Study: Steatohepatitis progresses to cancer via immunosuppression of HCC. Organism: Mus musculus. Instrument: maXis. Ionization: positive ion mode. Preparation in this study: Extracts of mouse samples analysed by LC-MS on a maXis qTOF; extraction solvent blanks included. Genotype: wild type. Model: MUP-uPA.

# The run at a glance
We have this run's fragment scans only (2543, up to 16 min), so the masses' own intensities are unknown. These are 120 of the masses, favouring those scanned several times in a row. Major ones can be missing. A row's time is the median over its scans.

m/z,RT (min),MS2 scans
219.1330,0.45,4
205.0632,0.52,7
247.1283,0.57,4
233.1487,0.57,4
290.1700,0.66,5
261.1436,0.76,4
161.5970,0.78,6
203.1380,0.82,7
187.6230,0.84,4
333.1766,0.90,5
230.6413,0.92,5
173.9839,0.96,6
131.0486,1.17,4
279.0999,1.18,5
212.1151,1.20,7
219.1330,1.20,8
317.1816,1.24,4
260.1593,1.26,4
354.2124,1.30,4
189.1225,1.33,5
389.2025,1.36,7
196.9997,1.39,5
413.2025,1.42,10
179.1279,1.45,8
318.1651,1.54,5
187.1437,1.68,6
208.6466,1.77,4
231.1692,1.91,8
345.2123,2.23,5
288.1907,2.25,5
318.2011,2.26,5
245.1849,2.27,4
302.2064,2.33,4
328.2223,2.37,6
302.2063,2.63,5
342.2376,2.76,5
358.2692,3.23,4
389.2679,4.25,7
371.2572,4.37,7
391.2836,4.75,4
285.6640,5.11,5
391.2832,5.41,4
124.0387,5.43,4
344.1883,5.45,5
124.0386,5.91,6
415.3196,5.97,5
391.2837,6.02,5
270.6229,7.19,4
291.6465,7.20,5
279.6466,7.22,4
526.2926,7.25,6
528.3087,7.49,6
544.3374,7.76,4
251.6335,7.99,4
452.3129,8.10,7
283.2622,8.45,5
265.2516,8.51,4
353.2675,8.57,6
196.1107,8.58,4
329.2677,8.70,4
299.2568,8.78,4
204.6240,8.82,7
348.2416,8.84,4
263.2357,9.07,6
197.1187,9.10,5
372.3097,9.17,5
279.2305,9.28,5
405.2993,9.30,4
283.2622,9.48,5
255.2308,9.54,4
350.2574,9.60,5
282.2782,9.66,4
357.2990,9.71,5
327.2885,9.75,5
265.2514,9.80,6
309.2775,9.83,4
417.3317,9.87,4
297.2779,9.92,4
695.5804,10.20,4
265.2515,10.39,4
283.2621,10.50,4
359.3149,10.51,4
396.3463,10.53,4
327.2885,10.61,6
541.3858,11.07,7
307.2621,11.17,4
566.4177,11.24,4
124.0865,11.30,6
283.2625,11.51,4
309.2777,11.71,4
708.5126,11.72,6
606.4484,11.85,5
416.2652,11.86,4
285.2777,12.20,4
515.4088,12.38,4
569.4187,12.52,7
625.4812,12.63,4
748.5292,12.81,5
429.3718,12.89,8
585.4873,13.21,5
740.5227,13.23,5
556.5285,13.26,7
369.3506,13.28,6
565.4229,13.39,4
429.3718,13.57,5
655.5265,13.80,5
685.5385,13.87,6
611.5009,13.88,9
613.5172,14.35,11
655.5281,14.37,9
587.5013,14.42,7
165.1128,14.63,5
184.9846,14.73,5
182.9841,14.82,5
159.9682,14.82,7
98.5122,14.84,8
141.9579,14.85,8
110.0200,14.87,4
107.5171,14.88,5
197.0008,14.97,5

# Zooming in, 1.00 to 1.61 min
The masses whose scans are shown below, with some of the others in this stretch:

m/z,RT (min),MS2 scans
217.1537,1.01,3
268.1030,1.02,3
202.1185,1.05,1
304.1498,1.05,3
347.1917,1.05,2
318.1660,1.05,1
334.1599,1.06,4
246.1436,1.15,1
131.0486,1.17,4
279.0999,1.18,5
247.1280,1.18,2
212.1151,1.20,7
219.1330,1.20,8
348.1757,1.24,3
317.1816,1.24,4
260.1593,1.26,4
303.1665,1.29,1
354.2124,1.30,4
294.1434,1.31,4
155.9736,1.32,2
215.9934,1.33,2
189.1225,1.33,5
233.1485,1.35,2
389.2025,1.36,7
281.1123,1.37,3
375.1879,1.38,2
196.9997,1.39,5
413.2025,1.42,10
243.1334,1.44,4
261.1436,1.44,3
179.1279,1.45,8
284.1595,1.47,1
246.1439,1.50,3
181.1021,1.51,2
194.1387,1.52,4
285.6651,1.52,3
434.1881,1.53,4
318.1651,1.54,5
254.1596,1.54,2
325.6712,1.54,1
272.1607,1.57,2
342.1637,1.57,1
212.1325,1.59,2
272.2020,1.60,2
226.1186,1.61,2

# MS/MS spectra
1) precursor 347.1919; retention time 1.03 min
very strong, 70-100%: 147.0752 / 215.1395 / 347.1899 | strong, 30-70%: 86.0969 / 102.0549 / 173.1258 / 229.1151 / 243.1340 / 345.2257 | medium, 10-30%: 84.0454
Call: Best ion formula, uncertain: C14H27N4O6+.
Annotated peaks: 84.0454 C4H6NO+; 86.0969 C5H12N+; 102.0549 C4H8NO2+; 147.0752 C5H11N2O3+; 215.1395 C10H19N2O3+; 229.1151 C5H17N4O6+; 243.1340 C11H19N2O4+; 347.1899 C14H27N4O6+ (precursor)
Possible structures for C14H26N4O6 [M+H]+ (probability): Ser-Ile-Gln, CCC(C)C(NC(=O)C(N)CO)C(=O)NC(CCC(N)=O)C(=O)O (0.07); Leu-Ser-Gln, CC(C)CC(N)C(=O)NC(CO)C(=O)NC(CCC(N)=O)C(=O)O (0.06); Ser-Leu-Gln, CC(C)CC(NC(=O)C(N)CO)C(=O)NC(CCC(N)=O)C(=O)O (0.05); CC(C)CC(NC(=O)C(N)CO)C(=O)NC(CCC(=O)O)C(N)=O (in silico) (0.04); something else (0.78)

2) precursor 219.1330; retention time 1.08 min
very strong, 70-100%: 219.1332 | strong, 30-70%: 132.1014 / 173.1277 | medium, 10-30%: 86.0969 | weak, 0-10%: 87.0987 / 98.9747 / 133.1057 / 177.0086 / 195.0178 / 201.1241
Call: C9H18N2O4, [M+H]+: Serylleucine or an isomer (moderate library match). NC(CO)C(=O)NC(CC(C)C)C(=O)O. Belongs to Organic acids and derivatives > Carboxylic acids and derivatives.
Annotated peaks: 86.0969 C5H12N+; 132.1014 C6H14NO2+ (loss of C3H5NO2); 173.1277 C8H17N2O2+ (loss of CH2O2); 201.1241 C9H17N2O3+ (loss of H2O); 219.1332 C9H19N2O4+ (precursor)

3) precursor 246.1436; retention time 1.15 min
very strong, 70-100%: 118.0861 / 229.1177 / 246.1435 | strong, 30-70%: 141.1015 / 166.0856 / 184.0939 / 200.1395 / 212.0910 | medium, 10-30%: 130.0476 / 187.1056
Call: C10H20N3O4+; most likely C10H19N3O4 as [M+H]+. No structure assigned. Likely class: Carboxylic acids and derivatives.
Annotated peaks: 118.0861 C5H12NO2+; 141.1015 C7H13N2O+; 166.0856 C9H12NO2+; 187.1056 C8H15N2O3+ (loss of C2H5NO); 200.1395 C9H18N3O2+ (loss of CH2O2); 229.1177 C10H17N2O4+ (loss of NH3); 246.1435 C10H20N3O4+ (precursor)
Possible structures for C10H19N3O4 [M+H]+ (probability): Asparaginyl-Isoleucine, CCC(C)C(NC(=O)C(N)CC(N)=O)C(=O)O (0.11); Asn-Leu, CC(C)CC(NC(=O)C(N)CC(N)=O)C(=O)O (0.04); something else (0.85)

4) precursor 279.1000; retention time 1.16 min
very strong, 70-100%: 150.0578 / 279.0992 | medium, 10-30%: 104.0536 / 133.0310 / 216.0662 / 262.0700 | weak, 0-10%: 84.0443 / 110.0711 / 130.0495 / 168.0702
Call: C10H18N2O5S, [M+H]+: gamma-Glutamylmethionine or an isomer (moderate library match). CSCCC(N=C(O)CCC(N)C(=O)O)C(=O)O. Belongs to Carboxylic acids and derivatives.
Annotated peaks: 84.0443 C4H6NO+; 104.0536 C4H10NS+; 130.0495 C5H8NO3+; 133.0310 C5H9O2S+; 150.0578 C5H12NO2S+; 216.0662 C9H14NO3S+ (loss of CH5NO2); 279.0992 C10H19N2O5S+ (precursor)

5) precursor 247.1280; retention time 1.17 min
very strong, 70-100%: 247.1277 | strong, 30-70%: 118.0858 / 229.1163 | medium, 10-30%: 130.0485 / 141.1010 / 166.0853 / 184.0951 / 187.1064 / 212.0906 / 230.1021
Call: C10H19N2O5+; most likely C10H18N2O5 as [M+H]+. No structure assigned. Likely class: Carboxylic acids and derivatives.
Annotated peaks: 118.0858 C5H12NO2+; 130.0485 C5H8NO3+; 141.1010 C7H13N2O+; 166.0853 C9H12NO2+; 184.0951 C9H14NO3+ (loss of CH5NO2); 187.1064 C8H15N2O3+ (loss of C2H4O2); 212.0906 C10H14NO4+ (loss of H2O + NH3); 229.1163 C10H17N2O4+ (loss of H2O); 230.1021 C10H16NO5+ (loss of NH3); 247.1277 C10H19N2O5+ (precursor)
Possible structures for C10H18N2O5 [M+H]+ (probability): gamma-glutamylvaline, CC(C)C(NC(=O)CCC(N)C(=O)O)C(=O)O (0.15); something else (0.85)

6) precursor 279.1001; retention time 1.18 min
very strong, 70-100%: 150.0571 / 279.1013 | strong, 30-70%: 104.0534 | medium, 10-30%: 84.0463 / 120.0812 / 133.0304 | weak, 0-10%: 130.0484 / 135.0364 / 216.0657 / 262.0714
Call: C10H18N2O5S, [M+H]+: gamma-Glutamylmethionine or an isomer (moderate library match). CSCCC(N=C(O)CCC(N)C(=O)O)C(=O)O. Class: Organic acids and derivatives > Carboxylic acids and derivatives.
Annotated peaks: 104.0534 C4H10NS+; 130.0484 C5H8NO3+; 133.0304 C5H9O2S+; 150.0571 C5H12NO2S+; 262.0714 C10H16NO5S+ (loss of NH3); 279.1013 C10H19N2O5S+ (precursor)

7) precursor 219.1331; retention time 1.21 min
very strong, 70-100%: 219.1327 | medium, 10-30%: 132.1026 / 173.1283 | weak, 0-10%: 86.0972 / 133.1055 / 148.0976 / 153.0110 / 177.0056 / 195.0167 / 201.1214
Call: C9H19N2O4+; most likely C9H18N2O4 as [M+H]+. No structure assigned. Likely class: Carboxylic acids and derivatives.
Annotated peaks: 86.0972 C5H12N+; 132.1026 C6H14NO2+ (loss of C3H5NO2); 148.0976 C6H14NO3+ (loss of C3H5NO); 173.1283 C8H17N2O2+ (loss of CH2O2); 201.1214 C9H17N2O3+ (loss of H2O); 219.1327 C9H19N2O4+ (precursor)
Possible structures for C9H18N2O4 [M+H]+ (probability): Serylleucine, CC(C)CC(NC(=O)C(N)CO)C(=O)O (0.33); Ser-Ile, CCC(C)C(NC(=O)C(N)CO)C(=O)O (0.09); something else (0.58)

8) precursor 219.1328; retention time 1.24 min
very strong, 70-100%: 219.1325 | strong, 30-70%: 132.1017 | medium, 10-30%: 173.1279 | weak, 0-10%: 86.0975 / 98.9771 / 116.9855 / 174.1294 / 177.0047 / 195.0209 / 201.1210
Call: Tentatively Serylleucine, CC(C)CC(NC(=O)C(N)CO)C(=O)O or a related isomer (C9H18N2O4, [M+H]+). Likely class: Carboxylic acids and derivatives.
Annotated peaks: 86.0975 C5H12N+; 132.1017 C6H14NO2+ (loss of C3H5NO2); 173.1279 C8H17N2O2+ (loss of CH2O2); 201.1210 C9H17N2O3+ (loss of H2O); 219.1325 C9H19N2O4+ (precursor)

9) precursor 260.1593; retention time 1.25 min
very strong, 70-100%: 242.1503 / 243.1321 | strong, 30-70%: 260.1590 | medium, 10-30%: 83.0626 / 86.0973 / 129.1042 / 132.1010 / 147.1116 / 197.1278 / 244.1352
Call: Composition C11H22N3O4+; not identified further. Likely class: Carboxylic acids and derivatives.
Annotated peaks: 86.0973 C5H12N+; 132.1010 C6H14NO2+; 147.1116 C6H15N2O2+; 197.1278 C10H17N2O2+ (loss of CH5NO2); 242.1503 C11H20N3O3+ (loss of H2O); 243.1321 C11H19N2O4+ (loss of NH3); 260.1590 C11H22N3O4+ (precursor)

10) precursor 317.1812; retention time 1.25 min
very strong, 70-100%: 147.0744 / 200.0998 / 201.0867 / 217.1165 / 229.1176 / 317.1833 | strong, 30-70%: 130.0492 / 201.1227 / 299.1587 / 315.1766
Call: C13H25N4O5+; most likely C13H24N4O5 as [M+H]+. No structure assigned.

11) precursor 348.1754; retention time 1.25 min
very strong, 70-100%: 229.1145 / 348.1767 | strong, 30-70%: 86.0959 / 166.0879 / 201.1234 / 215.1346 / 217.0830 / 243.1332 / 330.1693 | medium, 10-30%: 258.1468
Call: Best ion formula, uncertain: C14H26N3O7+. This scan alone may not settle the call.

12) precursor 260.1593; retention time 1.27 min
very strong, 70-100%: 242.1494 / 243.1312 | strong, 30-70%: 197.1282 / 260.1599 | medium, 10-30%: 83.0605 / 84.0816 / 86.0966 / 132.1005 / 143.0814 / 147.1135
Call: Composition C11H22N3O4+; not identified further. Likely class: Carboxylic acids and derivatives.
Annotated peaks: 83.0605 C4H7N2+; 84.0816 C5H10N+; 86.0966 C5H12N+; 132.1005 C6H14NO2+; 143.0814 C6H11N2O2+; 147.1135 C6H15N2O2+; 197.1282 C10H17N2O2+ (loss of CH5NO2); 242.1494 C11H20N3O3+ (loss of H2O); 243.1312 C11H19N2O4+ (loss of NH3); 260.1599 C11H22N3O4+ (precursor)

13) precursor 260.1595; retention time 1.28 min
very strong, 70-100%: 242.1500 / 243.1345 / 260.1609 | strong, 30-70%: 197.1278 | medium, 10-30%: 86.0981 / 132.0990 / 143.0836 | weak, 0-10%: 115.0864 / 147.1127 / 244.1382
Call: Composition C11H22N3O4+; not identified further. Likely class: Carboxylic acids and derivatives.
Annotated peaks: 115.0864 C5H11N2O+; 147.1127 C6H15N2O2+; 197.1278 C10H17N2O2+ (loss of CH5NO2); 242.1500 C11H20N3O3+ (loss of H2O); 243.1345 C11H19N2O4+ (loss of NH3); 260.1609 C11H22N3O4+ (precursor)

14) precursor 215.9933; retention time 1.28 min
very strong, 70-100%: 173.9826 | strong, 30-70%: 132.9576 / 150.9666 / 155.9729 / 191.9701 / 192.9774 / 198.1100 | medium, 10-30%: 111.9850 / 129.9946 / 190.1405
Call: Likely inorganic or metal-containing ion. This scan alone may not settle the call.

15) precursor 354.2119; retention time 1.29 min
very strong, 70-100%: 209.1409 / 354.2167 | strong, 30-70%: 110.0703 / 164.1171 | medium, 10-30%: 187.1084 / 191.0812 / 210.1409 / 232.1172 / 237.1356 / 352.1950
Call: No confident formula. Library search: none.

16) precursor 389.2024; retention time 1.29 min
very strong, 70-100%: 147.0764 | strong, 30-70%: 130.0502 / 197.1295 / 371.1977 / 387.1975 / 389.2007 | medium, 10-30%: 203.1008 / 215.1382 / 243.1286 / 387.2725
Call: Composition C16H29N4O7+; not identified further.
Annotated peaks: 130.0502 C5H8NO3+; 147.0764 C5H11N2O3+; 203.1008 C8H15N2O4+; 215.1382 C10H19N2O3+; 243.1286 C6H19N4O6+; 389.2007 C16H29N4O7+ (precursor)
Possible structures for C16H28N4O7 [M+H]+ (probability): Leu-Glu-Gln, CC(C)CC(N)C(=O)NC(CCC(=O)O)C(=O)NC(CCC(N)=O)C(=O)O (0.12); Ile-Glu-Gln, CCC(C)C(N)C(=O)NC(CCC(=O)O)C(=O)NC(CCC(N)=O)C(=O)O (0.06); CC(C)CC(NC(=O)C(N)CCC(=O)NC(CCC(N)=O)C(=O)O)C(=O)O (in silico) (0.05); something else (0.77)

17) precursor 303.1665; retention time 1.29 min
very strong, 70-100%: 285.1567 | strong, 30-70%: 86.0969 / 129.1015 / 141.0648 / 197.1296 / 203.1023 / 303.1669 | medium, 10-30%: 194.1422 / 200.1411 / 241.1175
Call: Neutral losses: H2O to 285.1567. Small ions: 86.0969 C5H12N+. Often a marker: 86.0969 (leucine or isoleucine immonium); isomers are possible. Formula candidates: C10H28N2O6P+, score 0.18. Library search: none.

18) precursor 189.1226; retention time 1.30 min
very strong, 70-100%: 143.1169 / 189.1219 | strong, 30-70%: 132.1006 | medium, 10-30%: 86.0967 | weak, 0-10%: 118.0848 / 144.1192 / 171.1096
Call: Composition C8H17N2O3+; not identified further. Likely class: Carboxylic acids and derivatives.
Annotated peaks: 86.0967 C5H12N+; 118.0848 C5H12NO2+ (loss of C3H5NO); 132.1006 C6H14NO2+ (loss of C2H3NO); 143.1169 C7H15N2O+ (loss of CH2O2); 189.1219 C8H17N2O3+ (precursor)

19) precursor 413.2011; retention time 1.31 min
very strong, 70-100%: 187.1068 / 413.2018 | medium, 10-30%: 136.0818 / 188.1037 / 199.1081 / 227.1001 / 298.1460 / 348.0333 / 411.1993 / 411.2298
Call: C18H29N4O7+; most likely C18H28N4O7 as [M+H]+. No structure assigned. This scan alone may not settle the call.
Annotated peaks: 187.1068 C8H15N2O3+; 199.1081 C9H15N2O3+; 227.1001 C10H15N2O4+; 413.2018 C18H29N4O7+ (precursor)
Possible structures for C18H28N4O7 [M+H]+ (probability): CC(NC(=O)C1CCCN1C(=O)C(CCC(=O)O)NC(=O)C1CCCN1)C(=O)O (in silico) (0.18); something else (0.82)

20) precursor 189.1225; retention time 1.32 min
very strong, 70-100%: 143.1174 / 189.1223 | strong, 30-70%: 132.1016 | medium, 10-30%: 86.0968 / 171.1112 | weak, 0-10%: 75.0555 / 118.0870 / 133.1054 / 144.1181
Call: Composition C8H17N2O3+; not identified further. Likely class: Carboxylic acids and derivatives.
Annotated peaks: 75.0555 C2H7N2O+; 86.0968 C5H12N+; 118.0870 C5H12NO2+ (loss of C3H5NO); 132.1016 C6H14NO2+ (loss of C2H3NO); 143.1174 C7H15N2O+ (loss of CH2O2); 171.1112 C8H15N2O2+ (loss of H2O); 189.1223 C8H17N2O3+ (precursor)

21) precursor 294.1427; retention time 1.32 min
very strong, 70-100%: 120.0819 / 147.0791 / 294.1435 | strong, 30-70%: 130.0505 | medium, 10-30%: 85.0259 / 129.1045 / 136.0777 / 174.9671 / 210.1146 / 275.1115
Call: C14H20N3O4+; most likely C14H19N3O4 as [M+H]+. No structure assigned.

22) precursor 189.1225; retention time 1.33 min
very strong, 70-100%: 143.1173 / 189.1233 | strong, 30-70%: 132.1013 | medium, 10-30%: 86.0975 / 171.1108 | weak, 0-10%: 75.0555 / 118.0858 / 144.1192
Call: Composition C8H17N2O3+; not identified further. Likely class: Carboxylic acids and derivatives.
Annotated peaks: 75.0555 C2H7N2O+; 86.0975 C5H12N+; 118.0858 C5H12NO2+ (loss of C3H5NO); 132.1013 C6H14NO2+ (loss of C2H3NO); 143.1173 C7H15N2O+ (loss of CH2O2); 171.1108 C8H15N2O2+ (loss of H2O); 189.1233 C8H17N2O3+ (precursor)

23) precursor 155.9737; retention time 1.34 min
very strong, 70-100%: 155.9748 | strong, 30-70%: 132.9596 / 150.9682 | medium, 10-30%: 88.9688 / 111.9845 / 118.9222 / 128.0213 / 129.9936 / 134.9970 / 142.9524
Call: Likely inorganic or metal-containing ion.

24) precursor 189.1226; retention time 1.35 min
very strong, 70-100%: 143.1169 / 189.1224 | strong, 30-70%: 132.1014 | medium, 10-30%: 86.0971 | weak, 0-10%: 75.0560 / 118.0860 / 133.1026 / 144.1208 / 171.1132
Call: C8H17N2O3+; most likely C8H16N2O3 as [M+H]+. No structure assigned. Likely class: Carboxylic acids and derivatives.
Annotated peaks: 75.0560 C2H7N2O+; 86.0971 C5H12N+; 132.1014 C6H14NO2+ (loss of C2H3NO); 143.1169 C7H15N2O+ (loss of CH2O2); 171.1132 C8H15N2O2+ (loss of H2O); 189.1224 C8H17N2O3+ (precursor)
Possible structures for C8H16N2O3 [M+H]+ (probability): Gly-Ile, CCC(C)C(NC(=O)CN)C(=O)O (0.17); something else (0.83)

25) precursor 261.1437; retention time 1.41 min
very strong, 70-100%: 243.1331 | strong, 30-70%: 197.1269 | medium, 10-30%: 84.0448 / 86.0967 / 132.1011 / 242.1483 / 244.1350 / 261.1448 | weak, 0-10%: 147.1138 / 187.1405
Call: C11H21N2O5+; most likely C11H20N2O5 as [M+H]+. No structure assigned. Likely class: Carboxylic acids and derivatives.
Annotated peaks: 84.0448 C4H6NO+; 86.0967 C5H12N+; 132.1011 C6H14NO2+; 197.1269 C10H17N2O2+ (loss of CH2O2 + H2O); 243.1331 C11H19N2O4+ (loss of H2O); 261.1448 C11H21N2O5+ (precursor)
Possible structures for C11H20N2O5 [M+H]+ (probability): Glu-Leu, CC(C)CC(NC(=O)C(N)CCC(=O)O)C(=O)O (0.17); glutamylisoleucine, CCC(C)C(NC(=O)C(N)CCC(=O)O)C(=O)O (0.14); gamma-Glutamylleucine, CC(C)CC(NC(=O)CCC(N)C(=O)O)C(=O)O (0.05); something else (0.64)

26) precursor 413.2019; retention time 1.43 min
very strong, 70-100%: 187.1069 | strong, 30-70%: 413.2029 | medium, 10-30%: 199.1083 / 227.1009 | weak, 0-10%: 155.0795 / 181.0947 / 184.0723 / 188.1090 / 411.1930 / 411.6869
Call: C18H29N4O7+; most likely C18H28N4O7 as [M+H]+. No structure assigned.
Annotated peaks: 155.0795 C7H11N2O2+; 187.1069 C8H15N2O3+; 199.1083 C9H15N2O3+; 227.1009 C10H15N2O4+; 413.2029 C18H29N4O7+ (precursor)
Possible structures for C18H28N4O7 [M+H]+ (probability): CC(NC(=O)C1CCCN1C(=O)C(CCC(=O)O)NC(=O)C1CCCN1)C(=O)O (in silico) (0.20); something else (0.80)

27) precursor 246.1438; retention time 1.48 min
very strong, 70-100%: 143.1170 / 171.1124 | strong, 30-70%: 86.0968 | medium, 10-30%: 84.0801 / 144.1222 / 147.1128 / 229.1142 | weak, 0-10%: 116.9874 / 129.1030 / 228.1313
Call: C10H20N3O4+; most likely C10H19N3O4 as [M+H]+. No structure assigned. Likely class: Carboxylic acids and derivatives.
Annotated peaks: 84.0801 C5H10N+; 86.0968 C5H12N+; 129.1030 C6H13N2O+; 143.1170 C7H15N2O+; 147.1128 C6H15N2O2+ (loss of C4H5NO2); 171.1124 C8H15N2O2+ (loss of C2H5NO2); 228.1313 C10H18N3O3+ (loss of H2O)

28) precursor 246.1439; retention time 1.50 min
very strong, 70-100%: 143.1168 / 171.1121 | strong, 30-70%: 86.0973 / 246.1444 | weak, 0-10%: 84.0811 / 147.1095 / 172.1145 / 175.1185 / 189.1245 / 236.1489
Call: C10H20N3O4+; most likely C10H19N3O4 as [M+H]+. No structure assigned. Likely class: Carboxylic acids and derivatives.
Annotated peaks: 84.0811 C5H10N+; 86.0973 C5H12N+; 143.1168 C7H15N2O+; 171.1121 C8H15N2O2+ (loss of C2H5NO2); 246.1444 C10H20N3O4+ (precursor)

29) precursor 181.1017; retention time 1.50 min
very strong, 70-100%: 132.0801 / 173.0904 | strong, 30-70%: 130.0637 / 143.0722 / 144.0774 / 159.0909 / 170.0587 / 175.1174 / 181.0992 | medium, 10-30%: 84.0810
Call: No confident formula. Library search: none.

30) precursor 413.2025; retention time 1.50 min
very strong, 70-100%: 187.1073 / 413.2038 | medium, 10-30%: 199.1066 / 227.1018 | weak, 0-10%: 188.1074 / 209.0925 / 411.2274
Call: C18H29N4O7+; most likely C18H28N4O7 as [M+H]+. No structure assigned. Likely class: Polypeptides.
Annotated peaks: 187.1073 C8H15N2O3+; 188.1074 C12H14NO+; 199.1066 C9H15N2O3+; 209.0925 C10H13N2O3+; 227.1018 C10H15N2O4+; 413.2038 C18H29N4O7+ (precursor)
Possible structures for C18H28N4O7 [M+H]+ (probability): CC(NC(=O)C1CCCN1C(=O)C(CCC(=O)O)NC(=O)C1CCCN1)C(=O)O (in silico) (0.20); something else (0.80)

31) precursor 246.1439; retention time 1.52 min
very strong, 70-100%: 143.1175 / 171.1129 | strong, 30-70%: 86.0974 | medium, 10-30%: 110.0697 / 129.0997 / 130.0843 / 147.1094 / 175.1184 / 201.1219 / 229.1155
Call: C10H20N3O4+; most likely C10H19N3O4 as [M+H]+. No structure assigned. Likely class: Carboxylic acids and derivatives.
Annotated peaks: 86.0974 C5H12N+; 110.0697 C5H8N3+; 130.0843 C6H12NO2+; 143.1175 C7H15N2O+; 171.1129 C8H15N2O2+ (loss of C2H5NO2); 201.1219 C9H17N2O3+ (loss of CH3NO); 229.1155 C10H17N2O4+ (loss of NH3)

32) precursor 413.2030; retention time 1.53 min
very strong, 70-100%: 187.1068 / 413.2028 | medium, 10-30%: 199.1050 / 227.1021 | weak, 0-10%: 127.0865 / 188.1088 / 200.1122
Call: C18H29N4O7+; most likely C18H28N4O7 as [M+H]+. No structure assigned. Likely class: Polypeptides.
Annotated peaks: 187.1068 C8H15N2O3+; 227.1021 C10H15N2O4+; 413.2028 C18H29N4O7+ (precursor)
Possible structures for C18H28N4O7 [M+H]+ (probability): CC(NC(=O)C1CCCN1C(=O)C(CCC(=O)O)NC(=O)C1CCCN1)C(=O)O (in silico) (0.20); something else (0.80)

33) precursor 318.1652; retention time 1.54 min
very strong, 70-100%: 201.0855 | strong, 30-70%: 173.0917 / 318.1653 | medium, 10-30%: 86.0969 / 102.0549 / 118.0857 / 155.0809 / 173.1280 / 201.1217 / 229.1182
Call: C13H24N3O6+; most likely C13H23N3O6 as [M+H]+. No structure assigned.
Annotated peaks: 86.0969 C5H12N+; 102.0549 C4H8NO2+; 118.0857 C5H12NO2+; 155.0809 C7H11N2O2+; 173.0917 C7H13N2O3+; 173.1280 C8H17N2O2+; 201.0855 C8H13N2O4+; 201.1217 C9H17N2O3+; 229.1182 C10H17N2O4+ (loss of C3H7NO2); 318.1653 C13H24N3O6+ (precursor)

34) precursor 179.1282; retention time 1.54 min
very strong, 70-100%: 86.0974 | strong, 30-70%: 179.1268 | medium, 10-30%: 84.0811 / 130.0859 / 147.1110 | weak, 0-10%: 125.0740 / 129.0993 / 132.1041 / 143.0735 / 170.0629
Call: Small ions: 86.0974 C5H12N+, 84.0811 C5H10N+. Often a marker: 86.0974 (leucine or isoleucine immonium), 84.0811 (lysine or pipecolate immonium); isomers are possible. No confident formula. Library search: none.

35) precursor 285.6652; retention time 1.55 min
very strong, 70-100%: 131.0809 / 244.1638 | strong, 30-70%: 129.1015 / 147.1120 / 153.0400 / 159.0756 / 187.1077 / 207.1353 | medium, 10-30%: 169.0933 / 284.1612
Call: No confident formula. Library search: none.

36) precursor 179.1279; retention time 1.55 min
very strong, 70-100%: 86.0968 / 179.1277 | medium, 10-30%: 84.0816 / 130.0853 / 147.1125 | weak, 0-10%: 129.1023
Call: Small ions: 86.0968 C5H12N+, 84.0816 C5H10N+. Often a marker: 86.0968 (leucine or isoleucine immonium); isomers are possible. Formula candidates: C9H15N4+, score 0.12. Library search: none.

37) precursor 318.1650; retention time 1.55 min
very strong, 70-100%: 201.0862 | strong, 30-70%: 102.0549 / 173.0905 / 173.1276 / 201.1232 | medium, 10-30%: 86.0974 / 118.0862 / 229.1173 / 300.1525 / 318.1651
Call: C13H24N3O6+; most likely C13H23N3O6 as [M+H]+. No structure assigned.
Annotated peaks: 86.0974 C5H12N+; 102.0549 C4H8NO2+; 118.0862 C5H12NO2+; 173.0905 C7H13N2O3+; 173.1276 C8H17N2O2+; 201.0862 C8H13N2O4+; 201.1232 C9H17N2O3+; 229.1173 C10H17N2O4+ (loss of C3H7NO2); 300.1525 C13H22N3O5+ (loss of H2O); 318.1651 C13H24N3O6+ (precursor)

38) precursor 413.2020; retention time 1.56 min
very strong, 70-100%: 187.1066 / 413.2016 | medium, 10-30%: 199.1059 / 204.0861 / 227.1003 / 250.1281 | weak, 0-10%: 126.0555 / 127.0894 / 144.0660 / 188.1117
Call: C18H29N4O7+; most likely C18H28N4O7 as [M+H]+. No structure assigned.
Annotated peaks: 126.0555 C6H8NO2+; 144.0660 C6H10NO3+; 187.1066 C8H15N2O3+; 199.1059 C9H15N2O3+; 204.0861 C8H14NO5+; 227.1003 C10H15N2O4+; 250.1281 C10H20NO6+; 413.2016 C18H29N4O7+ (precursor)
Possible structures for C18H28N4O7 [M+H]+ (probability): CC(NC(=O)C1CCCN1C(=O)C(CCC(=O)O)NC(=O)C1CCCN1)C(=O)O (in silico) (0.16); something else (0.84)

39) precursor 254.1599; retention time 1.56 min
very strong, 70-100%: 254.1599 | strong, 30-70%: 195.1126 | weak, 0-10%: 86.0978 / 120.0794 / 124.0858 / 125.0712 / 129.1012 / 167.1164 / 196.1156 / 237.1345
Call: Tentatively Verpacamide A, NC(N)=NCCCC1NC(=O)C2CCCN2C1=O or a related isomer (C11H19N5O2, [M+H]+). Likely class: Carboxylic acids and derivatives. This scan alone may not settle the call.
Annotated peaks: 120.0794 C8H10N+; 124.0858 C6H10N3+; 125.0712 C6H9N2O+; 129.1012 C6H13N2O+; 167.1164 C9H15N2O+ (loss of C2H5N3O); 195.1126 C10H15N2O2+ (loss of CH5N3); 237.1345 C11H17N4O2+ (loss of NH3); 254.1599 C11H20N5O2+ (precursor)

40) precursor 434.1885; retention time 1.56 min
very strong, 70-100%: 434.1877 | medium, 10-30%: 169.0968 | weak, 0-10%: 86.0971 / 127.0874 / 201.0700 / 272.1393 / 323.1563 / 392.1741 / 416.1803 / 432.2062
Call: C17H32N5O4S2+; most likely C17H31N5O4S2 as [M+H]+. No structure assigned. This scan alone may not settle the call.
Annotated peaks: 86.0971 C5H12N+; 127.0874 C6H11N2O+; 169.0968 C8H13N2O2+; 323.1563 C12H27N4O2S2+; 392.1741 C15H30N5O3S2+ (loss of C2H2O); 416.1803 C17H30N5O3S2+ (loss of H2O); 434.1877 C17H32N5O4S2+ (precursor)

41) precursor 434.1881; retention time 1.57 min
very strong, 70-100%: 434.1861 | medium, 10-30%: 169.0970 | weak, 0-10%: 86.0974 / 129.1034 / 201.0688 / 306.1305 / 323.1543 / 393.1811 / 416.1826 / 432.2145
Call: C17H32N5O4S2+; most likely C17H31N5O4S2 as [M+H]+. No structure assigned. This scan alone may not settle the call.
Annotated peaks: 86.0974 C5H12N+; 169.0970 C8H13N2O2+; 306.1305 C12H24N3O2S2+; 434.1861 C17H32N5O4S2+ (precursor)

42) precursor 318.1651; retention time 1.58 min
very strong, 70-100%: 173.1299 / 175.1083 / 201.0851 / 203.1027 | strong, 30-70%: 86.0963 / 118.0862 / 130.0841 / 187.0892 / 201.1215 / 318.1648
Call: C13H24N3O6+; most likely C13H23N3O6 as [M+H]+. No structure assigned. This scan alone may not settle the call.
Annotated peaks: 86.0963 C5H12N+; 118.0862 C5H12NO2+; 175.1083 C7H15N2O3+; 201.0851 C8H13N2O4+; 201.1215 C9H17N2O3+; 203.1027 C8H15N2O4+; 318.1648 C13H24N3O6+ (precursor)

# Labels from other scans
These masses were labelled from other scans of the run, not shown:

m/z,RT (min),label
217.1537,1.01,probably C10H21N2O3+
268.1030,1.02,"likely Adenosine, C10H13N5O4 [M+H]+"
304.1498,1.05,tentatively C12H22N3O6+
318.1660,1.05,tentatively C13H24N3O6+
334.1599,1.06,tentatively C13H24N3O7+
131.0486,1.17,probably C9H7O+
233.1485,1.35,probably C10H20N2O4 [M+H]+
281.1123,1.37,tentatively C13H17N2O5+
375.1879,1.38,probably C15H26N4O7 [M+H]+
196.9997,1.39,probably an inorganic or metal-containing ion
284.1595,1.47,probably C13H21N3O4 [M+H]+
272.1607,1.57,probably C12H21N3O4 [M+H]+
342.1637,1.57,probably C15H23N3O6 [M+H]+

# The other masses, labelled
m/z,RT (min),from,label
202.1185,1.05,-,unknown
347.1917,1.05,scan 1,tentatively C14H27N4O6+
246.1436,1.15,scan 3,probably C10H19N3O4 [M+H]+
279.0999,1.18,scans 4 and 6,"tentatively gamma-Glutamylmethionine or an isomer, C10H18N2O5S [M+H]+"
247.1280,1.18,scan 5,probably C10H18N2O5 [M+H]+
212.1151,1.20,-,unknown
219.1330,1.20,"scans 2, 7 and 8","tentatively Serylleucine or an isomer, C9H18N2O4 [M+H]+"
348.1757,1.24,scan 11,tentatively C14H26N3O7+
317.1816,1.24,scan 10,probably C13H24N4O5 [M+H]+
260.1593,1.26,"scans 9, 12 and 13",C11H22N3O4+
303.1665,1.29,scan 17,unknown
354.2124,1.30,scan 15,unknown
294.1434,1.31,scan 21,probably C14H19N3O4 [M+H]+
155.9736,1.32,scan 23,probably an inorganic or metal-containing ion
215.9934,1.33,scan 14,probably an inorganic or metal-containing ion
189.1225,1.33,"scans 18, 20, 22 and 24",probably C8H16N2O3 [M+H]+
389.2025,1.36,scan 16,C16H29N4O7+
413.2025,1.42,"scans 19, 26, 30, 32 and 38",probably C18H28N4O7 [M+H]+
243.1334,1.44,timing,probably [M+H-H2O]+ of the molecule that gives 261.1436 (C11H20N2O5)
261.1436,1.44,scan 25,probably C11H20N2O5 [M+H]+
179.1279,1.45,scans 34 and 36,unknown
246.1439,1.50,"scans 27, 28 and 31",probably C10H19N3O4 [M+H]+
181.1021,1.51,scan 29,unknown
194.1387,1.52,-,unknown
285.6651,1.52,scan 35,unknown
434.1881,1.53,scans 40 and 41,probably C17H31N5O4S2 [M+H]+
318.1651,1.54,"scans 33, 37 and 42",probably C13H23N3O6 [M+H]+
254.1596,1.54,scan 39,"tentatively Verpacamide A or an isomer, C11H19N5O2 [M+H]+"
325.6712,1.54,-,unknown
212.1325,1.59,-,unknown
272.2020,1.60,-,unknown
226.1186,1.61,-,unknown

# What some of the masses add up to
- At 1.44 min, 2 masses probably come from one molecule, C11H20N2O5: 261.1436 [M+H]+ and 243.1334 [M+H-H2O]+.